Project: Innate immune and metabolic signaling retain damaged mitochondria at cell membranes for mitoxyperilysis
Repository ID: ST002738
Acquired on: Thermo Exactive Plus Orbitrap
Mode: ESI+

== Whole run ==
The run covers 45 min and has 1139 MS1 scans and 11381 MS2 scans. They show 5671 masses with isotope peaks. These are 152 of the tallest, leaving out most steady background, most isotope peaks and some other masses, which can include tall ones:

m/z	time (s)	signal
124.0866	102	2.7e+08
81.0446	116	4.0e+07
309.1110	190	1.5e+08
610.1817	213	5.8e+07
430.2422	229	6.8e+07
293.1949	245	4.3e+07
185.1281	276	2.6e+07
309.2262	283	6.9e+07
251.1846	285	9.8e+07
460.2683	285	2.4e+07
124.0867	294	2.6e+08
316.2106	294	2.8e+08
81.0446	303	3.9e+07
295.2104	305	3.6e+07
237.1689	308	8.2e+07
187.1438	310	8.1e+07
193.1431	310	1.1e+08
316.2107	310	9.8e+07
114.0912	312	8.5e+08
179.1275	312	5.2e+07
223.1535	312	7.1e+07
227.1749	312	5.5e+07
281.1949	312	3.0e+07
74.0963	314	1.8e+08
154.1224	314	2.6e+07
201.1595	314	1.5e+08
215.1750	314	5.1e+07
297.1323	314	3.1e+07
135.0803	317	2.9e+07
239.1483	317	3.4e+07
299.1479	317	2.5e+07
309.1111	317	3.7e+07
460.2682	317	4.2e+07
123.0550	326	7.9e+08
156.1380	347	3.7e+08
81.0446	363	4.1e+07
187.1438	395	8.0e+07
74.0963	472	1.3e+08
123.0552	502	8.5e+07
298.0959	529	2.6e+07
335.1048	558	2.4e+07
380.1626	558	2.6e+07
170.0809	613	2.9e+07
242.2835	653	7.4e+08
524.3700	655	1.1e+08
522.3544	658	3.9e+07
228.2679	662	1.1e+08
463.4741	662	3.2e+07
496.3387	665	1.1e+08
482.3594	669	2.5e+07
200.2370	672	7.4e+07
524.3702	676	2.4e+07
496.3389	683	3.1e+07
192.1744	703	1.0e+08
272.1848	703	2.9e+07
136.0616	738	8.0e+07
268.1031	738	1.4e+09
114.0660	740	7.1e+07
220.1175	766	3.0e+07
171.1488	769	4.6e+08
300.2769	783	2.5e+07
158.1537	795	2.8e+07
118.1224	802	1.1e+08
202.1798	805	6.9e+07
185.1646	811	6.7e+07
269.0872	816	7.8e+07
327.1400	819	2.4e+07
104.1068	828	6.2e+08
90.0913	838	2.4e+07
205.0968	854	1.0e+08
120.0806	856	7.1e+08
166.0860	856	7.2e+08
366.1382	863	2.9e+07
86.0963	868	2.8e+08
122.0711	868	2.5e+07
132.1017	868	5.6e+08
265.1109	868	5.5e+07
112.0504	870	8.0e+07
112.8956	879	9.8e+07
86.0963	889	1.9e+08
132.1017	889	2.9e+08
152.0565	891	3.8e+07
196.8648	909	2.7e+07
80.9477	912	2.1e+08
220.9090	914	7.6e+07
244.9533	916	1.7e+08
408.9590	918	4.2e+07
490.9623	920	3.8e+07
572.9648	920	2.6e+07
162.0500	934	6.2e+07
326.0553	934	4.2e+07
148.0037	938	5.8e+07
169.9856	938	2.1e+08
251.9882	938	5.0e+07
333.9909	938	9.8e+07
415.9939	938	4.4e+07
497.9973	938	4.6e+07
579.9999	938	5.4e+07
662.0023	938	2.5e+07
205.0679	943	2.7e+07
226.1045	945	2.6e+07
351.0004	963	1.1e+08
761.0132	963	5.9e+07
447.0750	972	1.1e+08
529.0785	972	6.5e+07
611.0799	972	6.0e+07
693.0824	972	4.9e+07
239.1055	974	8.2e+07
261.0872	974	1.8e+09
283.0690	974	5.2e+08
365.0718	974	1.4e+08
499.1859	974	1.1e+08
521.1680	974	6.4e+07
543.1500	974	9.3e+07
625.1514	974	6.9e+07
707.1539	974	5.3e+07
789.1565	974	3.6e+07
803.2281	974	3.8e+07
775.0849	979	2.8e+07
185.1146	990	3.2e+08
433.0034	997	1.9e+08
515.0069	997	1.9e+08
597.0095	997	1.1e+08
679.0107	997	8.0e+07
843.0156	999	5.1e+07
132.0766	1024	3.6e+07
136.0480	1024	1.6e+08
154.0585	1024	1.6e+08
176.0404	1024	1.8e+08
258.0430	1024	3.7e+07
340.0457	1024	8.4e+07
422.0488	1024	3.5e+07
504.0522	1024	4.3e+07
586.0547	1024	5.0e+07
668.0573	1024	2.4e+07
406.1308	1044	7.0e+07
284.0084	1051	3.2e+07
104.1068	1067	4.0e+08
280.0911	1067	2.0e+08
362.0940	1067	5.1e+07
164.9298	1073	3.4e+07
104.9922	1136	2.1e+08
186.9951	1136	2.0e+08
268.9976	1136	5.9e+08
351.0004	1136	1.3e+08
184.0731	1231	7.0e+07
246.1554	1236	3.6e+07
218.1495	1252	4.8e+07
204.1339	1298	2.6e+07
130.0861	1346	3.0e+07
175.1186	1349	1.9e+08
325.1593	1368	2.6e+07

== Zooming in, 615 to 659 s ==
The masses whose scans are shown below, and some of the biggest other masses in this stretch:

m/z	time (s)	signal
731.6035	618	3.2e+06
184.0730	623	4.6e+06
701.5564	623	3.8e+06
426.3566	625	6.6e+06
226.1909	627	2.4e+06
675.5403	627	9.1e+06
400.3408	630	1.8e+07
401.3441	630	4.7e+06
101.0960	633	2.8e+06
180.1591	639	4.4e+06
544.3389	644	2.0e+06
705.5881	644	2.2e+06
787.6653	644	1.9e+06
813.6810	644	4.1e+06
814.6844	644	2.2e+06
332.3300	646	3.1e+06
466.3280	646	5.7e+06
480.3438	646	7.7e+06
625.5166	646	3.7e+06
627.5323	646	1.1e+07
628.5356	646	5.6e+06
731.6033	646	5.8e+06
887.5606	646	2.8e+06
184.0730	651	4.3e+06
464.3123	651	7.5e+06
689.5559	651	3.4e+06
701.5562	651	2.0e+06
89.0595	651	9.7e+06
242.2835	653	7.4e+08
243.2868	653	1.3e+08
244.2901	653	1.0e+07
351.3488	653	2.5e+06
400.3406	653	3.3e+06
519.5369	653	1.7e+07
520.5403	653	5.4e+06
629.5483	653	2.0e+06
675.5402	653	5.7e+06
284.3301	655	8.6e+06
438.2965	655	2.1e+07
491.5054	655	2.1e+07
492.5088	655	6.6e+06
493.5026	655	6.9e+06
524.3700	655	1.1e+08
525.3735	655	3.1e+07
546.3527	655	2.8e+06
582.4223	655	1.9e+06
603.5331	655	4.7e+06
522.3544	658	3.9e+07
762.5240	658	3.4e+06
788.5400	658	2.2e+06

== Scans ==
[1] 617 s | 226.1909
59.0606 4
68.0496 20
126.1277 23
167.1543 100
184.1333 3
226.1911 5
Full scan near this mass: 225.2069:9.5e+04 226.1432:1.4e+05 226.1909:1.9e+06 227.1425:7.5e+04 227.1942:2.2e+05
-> Ion formula probably C12H24N3O+. Another ion of the same compound would help confirm this.
Annotated peaks: 226.1911: precursor | 167.1543: C10H19N2+ | 126.1277: C8H16N+ | 68.0496: C4H6N+ | 59.0606: C2H7N2+

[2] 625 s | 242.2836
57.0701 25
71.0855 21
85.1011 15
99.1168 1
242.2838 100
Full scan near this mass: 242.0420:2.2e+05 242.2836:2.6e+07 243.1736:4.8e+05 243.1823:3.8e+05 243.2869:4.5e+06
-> Composition C16H36N+; not identified further. Class: Organonitrogen compounds.
Annotated peaks: 242.2838: precursor | 85.1011: C6H13+ | 71.0855: C5H11+ | 57.0701: C4H9+

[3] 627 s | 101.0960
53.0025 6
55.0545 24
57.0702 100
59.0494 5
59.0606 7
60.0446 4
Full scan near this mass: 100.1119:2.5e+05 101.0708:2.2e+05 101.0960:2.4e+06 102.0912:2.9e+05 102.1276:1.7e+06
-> C6H13O+; most likely C6H12O as [M+H]+. No structure assigned. Class: Organooxygen compounds.
Annotated peaks: 59.0494: C3H7O+ | 57.0702: C4H9+ | 55.0545: C4H7+
Possible structures (probability): n-Butyl vinyl ether, C=COCCCC as [M+H]+, p=0.09 | 2-Butoxyethanol, CCCCOCCO as [M+H-H2O]+, p=0.04 | 1-ethenoxy-2-methylpropane, C=COCC(C)C as [M+H]+, p=0.04 | 3-methylpentanal, CCC(C)CC=O as [M+H]+, p=0.03 | 3,3-Dimethylbutyraldehyde, CC(C)(C)CC=O as [M+H]+, p=0.03 | not listed, p=0.77

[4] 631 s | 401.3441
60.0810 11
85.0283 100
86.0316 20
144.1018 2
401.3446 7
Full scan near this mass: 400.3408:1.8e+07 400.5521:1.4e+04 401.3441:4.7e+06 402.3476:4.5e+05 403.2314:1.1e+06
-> Composition C23H46NO4+; not identified further. Class: Fatty Acyls. The selected precursor is its M+1 isotope peak.

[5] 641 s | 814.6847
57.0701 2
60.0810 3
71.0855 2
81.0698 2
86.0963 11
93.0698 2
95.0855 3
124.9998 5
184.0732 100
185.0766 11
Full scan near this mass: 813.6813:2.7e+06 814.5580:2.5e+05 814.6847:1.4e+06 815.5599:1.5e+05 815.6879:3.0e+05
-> Lipid SM 42:2;O2 (C47H93N2O6P, [M+H]+); chains and positions are not fixed. The selected precursor is its M+1 isotope peak.

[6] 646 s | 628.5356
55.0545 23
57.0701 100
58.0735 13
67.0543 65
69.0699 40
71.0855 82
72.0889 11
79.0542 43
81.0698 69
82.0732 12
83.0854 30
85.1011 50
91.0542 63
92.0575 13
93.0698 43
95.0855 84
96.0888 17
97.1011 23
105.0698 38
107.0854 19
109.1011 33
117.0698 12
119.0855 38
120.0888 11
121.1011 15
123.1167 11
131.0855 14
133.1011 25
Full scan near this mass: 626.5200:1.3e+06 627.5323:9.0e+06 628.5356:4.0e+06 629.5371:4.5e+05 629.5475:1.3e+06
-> Small ions: 133.1011 C10H13+, 131.0855 C10H11+, 123.1167 C9H15+, 121.1011 C9H13+, 119.0855 C9H11+, 117.0698 C9H9+, 109.1011 C8H13+, 107.0854 C8H11+, 105.0698 C8H9+, 97.1011 C7H13+, 95.0855 C7H11+, 93.0698 C7H9+, 91.0542 C7H7+, 85.1011 C6H13+, 83.0854 C6H11+, 81.0698 C6H9+, 79.0542 C6H7+, 71.0855 C5H11+, 69.0699 C5H9+, 67.0543 C5H7+, 57.0701 C4H9+, 55.0545 C4H7+. No confident formula. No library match.

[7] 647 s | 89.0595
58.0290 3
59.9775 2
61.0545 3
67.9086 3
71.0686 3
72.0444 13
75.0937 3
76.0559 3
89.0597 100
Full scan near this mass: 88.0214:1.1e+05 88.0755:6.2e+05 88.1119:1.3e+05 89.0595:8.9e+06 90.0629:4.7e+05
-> Composition C4H9O2+; not identified further. Another ion of the same compound would help confirm this.

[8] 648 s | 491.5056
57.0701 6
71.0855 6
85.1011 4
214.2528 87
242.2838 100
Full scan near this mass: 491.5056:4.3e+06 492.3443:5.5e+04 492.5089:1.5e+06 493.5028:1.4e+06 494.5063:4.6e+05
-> Small ions: 71.0855 C5H11+, 57.0701 C4H9+. Ranked ion formulas (unconfirmed): C31H63N4+ 0.25. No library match.

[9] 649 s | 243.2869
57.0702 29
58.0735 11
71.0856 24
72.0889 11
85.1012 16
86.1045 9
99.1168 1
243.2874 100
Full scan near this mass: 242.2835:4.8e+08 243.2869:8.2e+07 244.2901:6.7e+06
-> Composition C16H36N+; not identified further. Class: Organonitrogen compounds. The selected precursor is its M+1 isotope peak.

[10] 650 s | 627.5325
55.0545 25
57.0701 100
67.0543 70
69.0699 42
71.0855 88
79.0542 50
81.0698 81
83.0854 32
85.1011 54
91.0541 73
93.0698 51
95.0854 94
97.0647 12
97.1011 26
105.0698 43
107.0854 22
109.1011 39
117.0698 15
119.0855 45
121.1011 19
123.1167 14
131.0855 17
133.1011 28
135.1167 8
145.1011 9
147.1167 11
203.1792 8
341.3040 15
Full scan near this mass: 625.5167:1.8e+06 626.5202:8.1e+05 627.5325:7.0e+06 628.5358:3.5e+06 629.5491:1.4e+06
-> Ion formula probably C41H71O4+.
Annotated peaks: 341.3040: C21H41O3+ | 203.1792: C15H23+ | 147.1167: C11H15+ | 145.1011: C11H13+ | 135.1167: C10H15+ | 133.1011: C10H13+ | 131.0855: C10H11+ | 123.1167: C9H15+ | 121.1011: C9H13+ | 119.0855: C9H11+ | 117.0698: C9H9+ | 109.1011: C8H13+ | 107.0854: C8H11+ | 105.0698: C8H9+ | 97.1011: C7H13+ | 97.0647: C6H9O+ | 95.0854: C7H11+ | 93.0698: C7H9+ | 91.0541: C7H7+ | 85.1011: C6H13+ | 83.0854: C6H11+ | 81.0698: C6H9+ | 79.0542: C6H7+ | 71.0855: C5H11+ | 69.0699: C5H9+ | 67.0543: C5H7+ | 57.0701: C4H9+ | 55.0545: C4H7+

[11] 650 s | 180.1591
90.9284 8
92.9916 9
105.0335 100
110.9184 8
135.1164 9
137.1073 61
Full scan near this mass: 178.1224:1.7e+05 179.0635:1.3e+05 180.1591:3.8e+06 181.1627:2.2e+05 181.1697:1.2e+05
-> No confident formula. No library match.

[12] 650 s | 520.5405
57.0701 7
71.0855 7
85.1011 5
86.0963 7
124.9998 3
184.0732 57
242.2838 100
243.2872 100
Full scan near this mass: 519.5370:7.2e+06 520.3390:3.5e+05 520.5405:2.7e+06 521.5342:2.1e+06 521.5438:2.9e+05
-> Small ions: 86.0963 C5H12N+, 71.0855 C5H11+, 57.0701 C4H9+. No confident formula. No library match.

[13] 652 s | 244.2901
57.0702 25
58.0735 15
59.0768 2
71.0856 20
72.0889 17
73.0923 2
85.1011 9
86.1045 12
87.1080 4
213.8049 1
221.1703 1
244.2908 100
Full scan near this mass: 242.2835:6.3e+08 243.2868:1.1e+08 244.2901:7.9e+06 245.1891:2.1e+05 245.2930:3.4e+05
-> Ion formula probably C16H36N+. Class: Organonitrogen compounds. The selected precursor is its M+2 isotope peak.

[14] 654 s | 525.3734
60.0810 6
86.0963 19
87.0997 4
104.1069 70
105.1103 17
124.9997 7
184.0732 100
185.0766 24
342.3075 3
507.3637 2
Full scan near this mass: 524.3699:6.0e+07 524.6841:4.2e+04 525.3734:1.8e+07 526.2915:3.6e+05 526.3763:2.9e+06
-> Composition C26H55NO7P+; not identified further. Class: Glycerophospholipids. The selected precursor is its M+1 isotope peak.

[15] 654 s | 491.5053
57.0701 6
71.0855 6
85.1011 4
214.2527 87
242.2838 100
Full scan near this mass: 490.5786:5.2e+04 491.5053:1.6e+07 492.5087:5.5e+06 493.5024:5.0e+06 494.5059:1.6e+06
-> Small ions: 71.0855 C5H11+, 57.0701 C4H9+. Ranked ion formulas (unconfirmed): C31H63N4+ 0.25. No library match.

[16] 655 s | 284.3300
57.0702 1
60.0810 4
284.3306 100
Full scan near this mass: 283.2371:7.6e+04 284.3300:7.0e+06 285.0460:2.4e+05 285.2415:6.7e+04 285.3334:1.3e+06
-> C19H42N+; most likely C19H42N as [M]+. No structure assigned. Class: Organonitrogen compounds.
Annotated peaks: 284.3306: precursor | 60.0810: C3H10N+ | 57.0702: C4H9+
Possible structures for C19H42N [M]+ (probability): cetrimonium, CCCCCCCCCCCCCCCC[N+](C)(C)C, p=0.17 | not listed, p=0.83

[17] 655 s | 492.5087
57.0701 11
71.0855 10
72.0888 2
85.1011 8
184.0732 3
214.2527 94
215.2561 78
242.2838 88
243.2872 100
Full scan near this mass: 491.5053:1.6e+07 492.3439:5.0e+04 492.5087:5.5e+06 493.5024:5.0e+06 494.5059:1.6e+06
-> Small ions: 85.1011 C6H13+, 71.0855 C5H11+, 57.0701 C4H9+. No confident formula. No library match.

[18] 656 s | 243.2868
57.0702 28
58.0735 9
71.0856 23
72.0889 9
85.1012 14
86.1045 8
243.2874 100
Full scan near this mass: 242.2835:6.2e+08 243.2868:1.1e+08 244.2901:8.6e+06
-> Composition C16H36N+; not identified further. Class: Organonitrogen compounds. The selected precursor is its M+1 isotope peak.

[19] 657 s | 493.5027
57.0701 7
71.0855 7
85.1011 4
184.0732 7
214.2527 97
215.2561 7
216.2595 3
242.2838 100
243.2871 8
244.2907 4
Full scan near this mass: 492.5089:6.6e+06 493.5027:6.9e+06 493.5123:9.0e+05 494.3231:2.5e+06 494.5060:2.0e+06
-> Small ions: 71.0855 C5H11+, 57.0701 C4H9+. No confident formula. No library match.

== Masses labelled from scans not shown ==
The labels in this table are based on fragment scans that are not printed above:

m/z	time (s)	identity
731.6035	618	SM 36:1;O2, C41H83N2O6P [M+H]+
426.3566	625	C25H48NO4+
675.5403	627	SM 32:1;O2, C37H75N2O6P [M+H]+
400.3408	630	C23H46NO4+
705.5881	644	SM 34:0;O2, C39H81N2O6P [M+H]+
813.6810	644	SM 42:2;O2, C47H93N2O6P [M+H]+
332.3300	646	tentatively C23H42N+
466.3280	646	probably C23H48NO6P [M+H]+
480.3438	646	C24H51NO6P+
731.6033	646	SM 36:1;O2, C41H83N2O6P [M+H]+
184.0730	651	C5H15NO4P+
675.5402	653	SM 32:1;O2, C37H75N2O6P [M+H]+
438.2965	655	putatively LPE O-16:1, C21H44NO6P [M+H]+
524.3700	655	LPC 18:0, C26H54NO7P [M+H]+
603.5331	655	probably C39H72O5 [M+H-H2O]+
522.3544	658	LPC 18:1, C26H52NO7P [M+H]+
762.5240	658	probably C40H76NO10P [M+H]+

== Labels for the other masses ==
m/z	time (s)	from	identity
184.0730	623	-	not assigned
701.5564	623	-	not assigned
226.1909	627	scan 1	tentatively C12H24N3O+
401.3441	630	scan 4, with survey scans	probably an isotope peak of 400.3408
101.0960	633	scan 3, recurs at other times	probably C6H12O [M+H]+ (perhaps background, or a peak's tail)
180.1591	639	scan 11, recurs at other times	not assigned (perhaps background, or a peak's tail)
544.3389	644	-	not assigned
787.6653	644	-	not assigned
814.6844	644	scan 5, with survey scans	probably an isotope peak of 813.6810
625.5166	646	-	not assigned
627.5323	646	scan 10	tentatively C41H71O4+
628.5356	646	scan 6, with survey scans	probably an isotope peak of 627.5323
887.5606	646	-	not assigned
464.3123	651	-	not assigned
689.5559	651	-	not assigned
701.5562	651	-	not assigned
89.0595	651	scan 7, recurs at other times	probably C4H9O2+ (perhaps background, or a peak's tail)
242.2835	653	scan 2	C16H36N+
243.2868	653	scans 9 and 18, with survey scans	probably an isotope peak of 242.2835
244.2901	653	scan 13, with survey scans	probably an isotope peak of 242.2835
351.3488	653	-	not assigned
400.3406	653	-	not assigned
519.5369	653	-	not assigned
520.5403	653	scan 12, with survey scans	probably an isotope peak of 519.5369
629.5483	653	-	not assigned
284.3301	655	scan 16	probably C19H42N [M]+
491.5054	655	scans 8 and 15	not assigned
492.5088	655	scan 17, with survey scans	probably an isotope peak of 491.5054
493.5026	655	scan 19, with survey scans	probably an isotope peak of 491.5054
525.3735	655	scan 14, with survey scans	probably an isotope peak of 524.3700
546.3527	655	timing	probably [M+Na]+ of the molecule that gives 524.3700 (LPC 18:0)
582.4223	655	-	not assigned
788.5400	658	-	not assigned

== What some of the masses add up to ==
- At 655 s, 2 masses probably come from one molecule, LPC 18:0 (C26H54NO7P): 524.3700 [M+H]+ and 546.3527 [M+Na]+.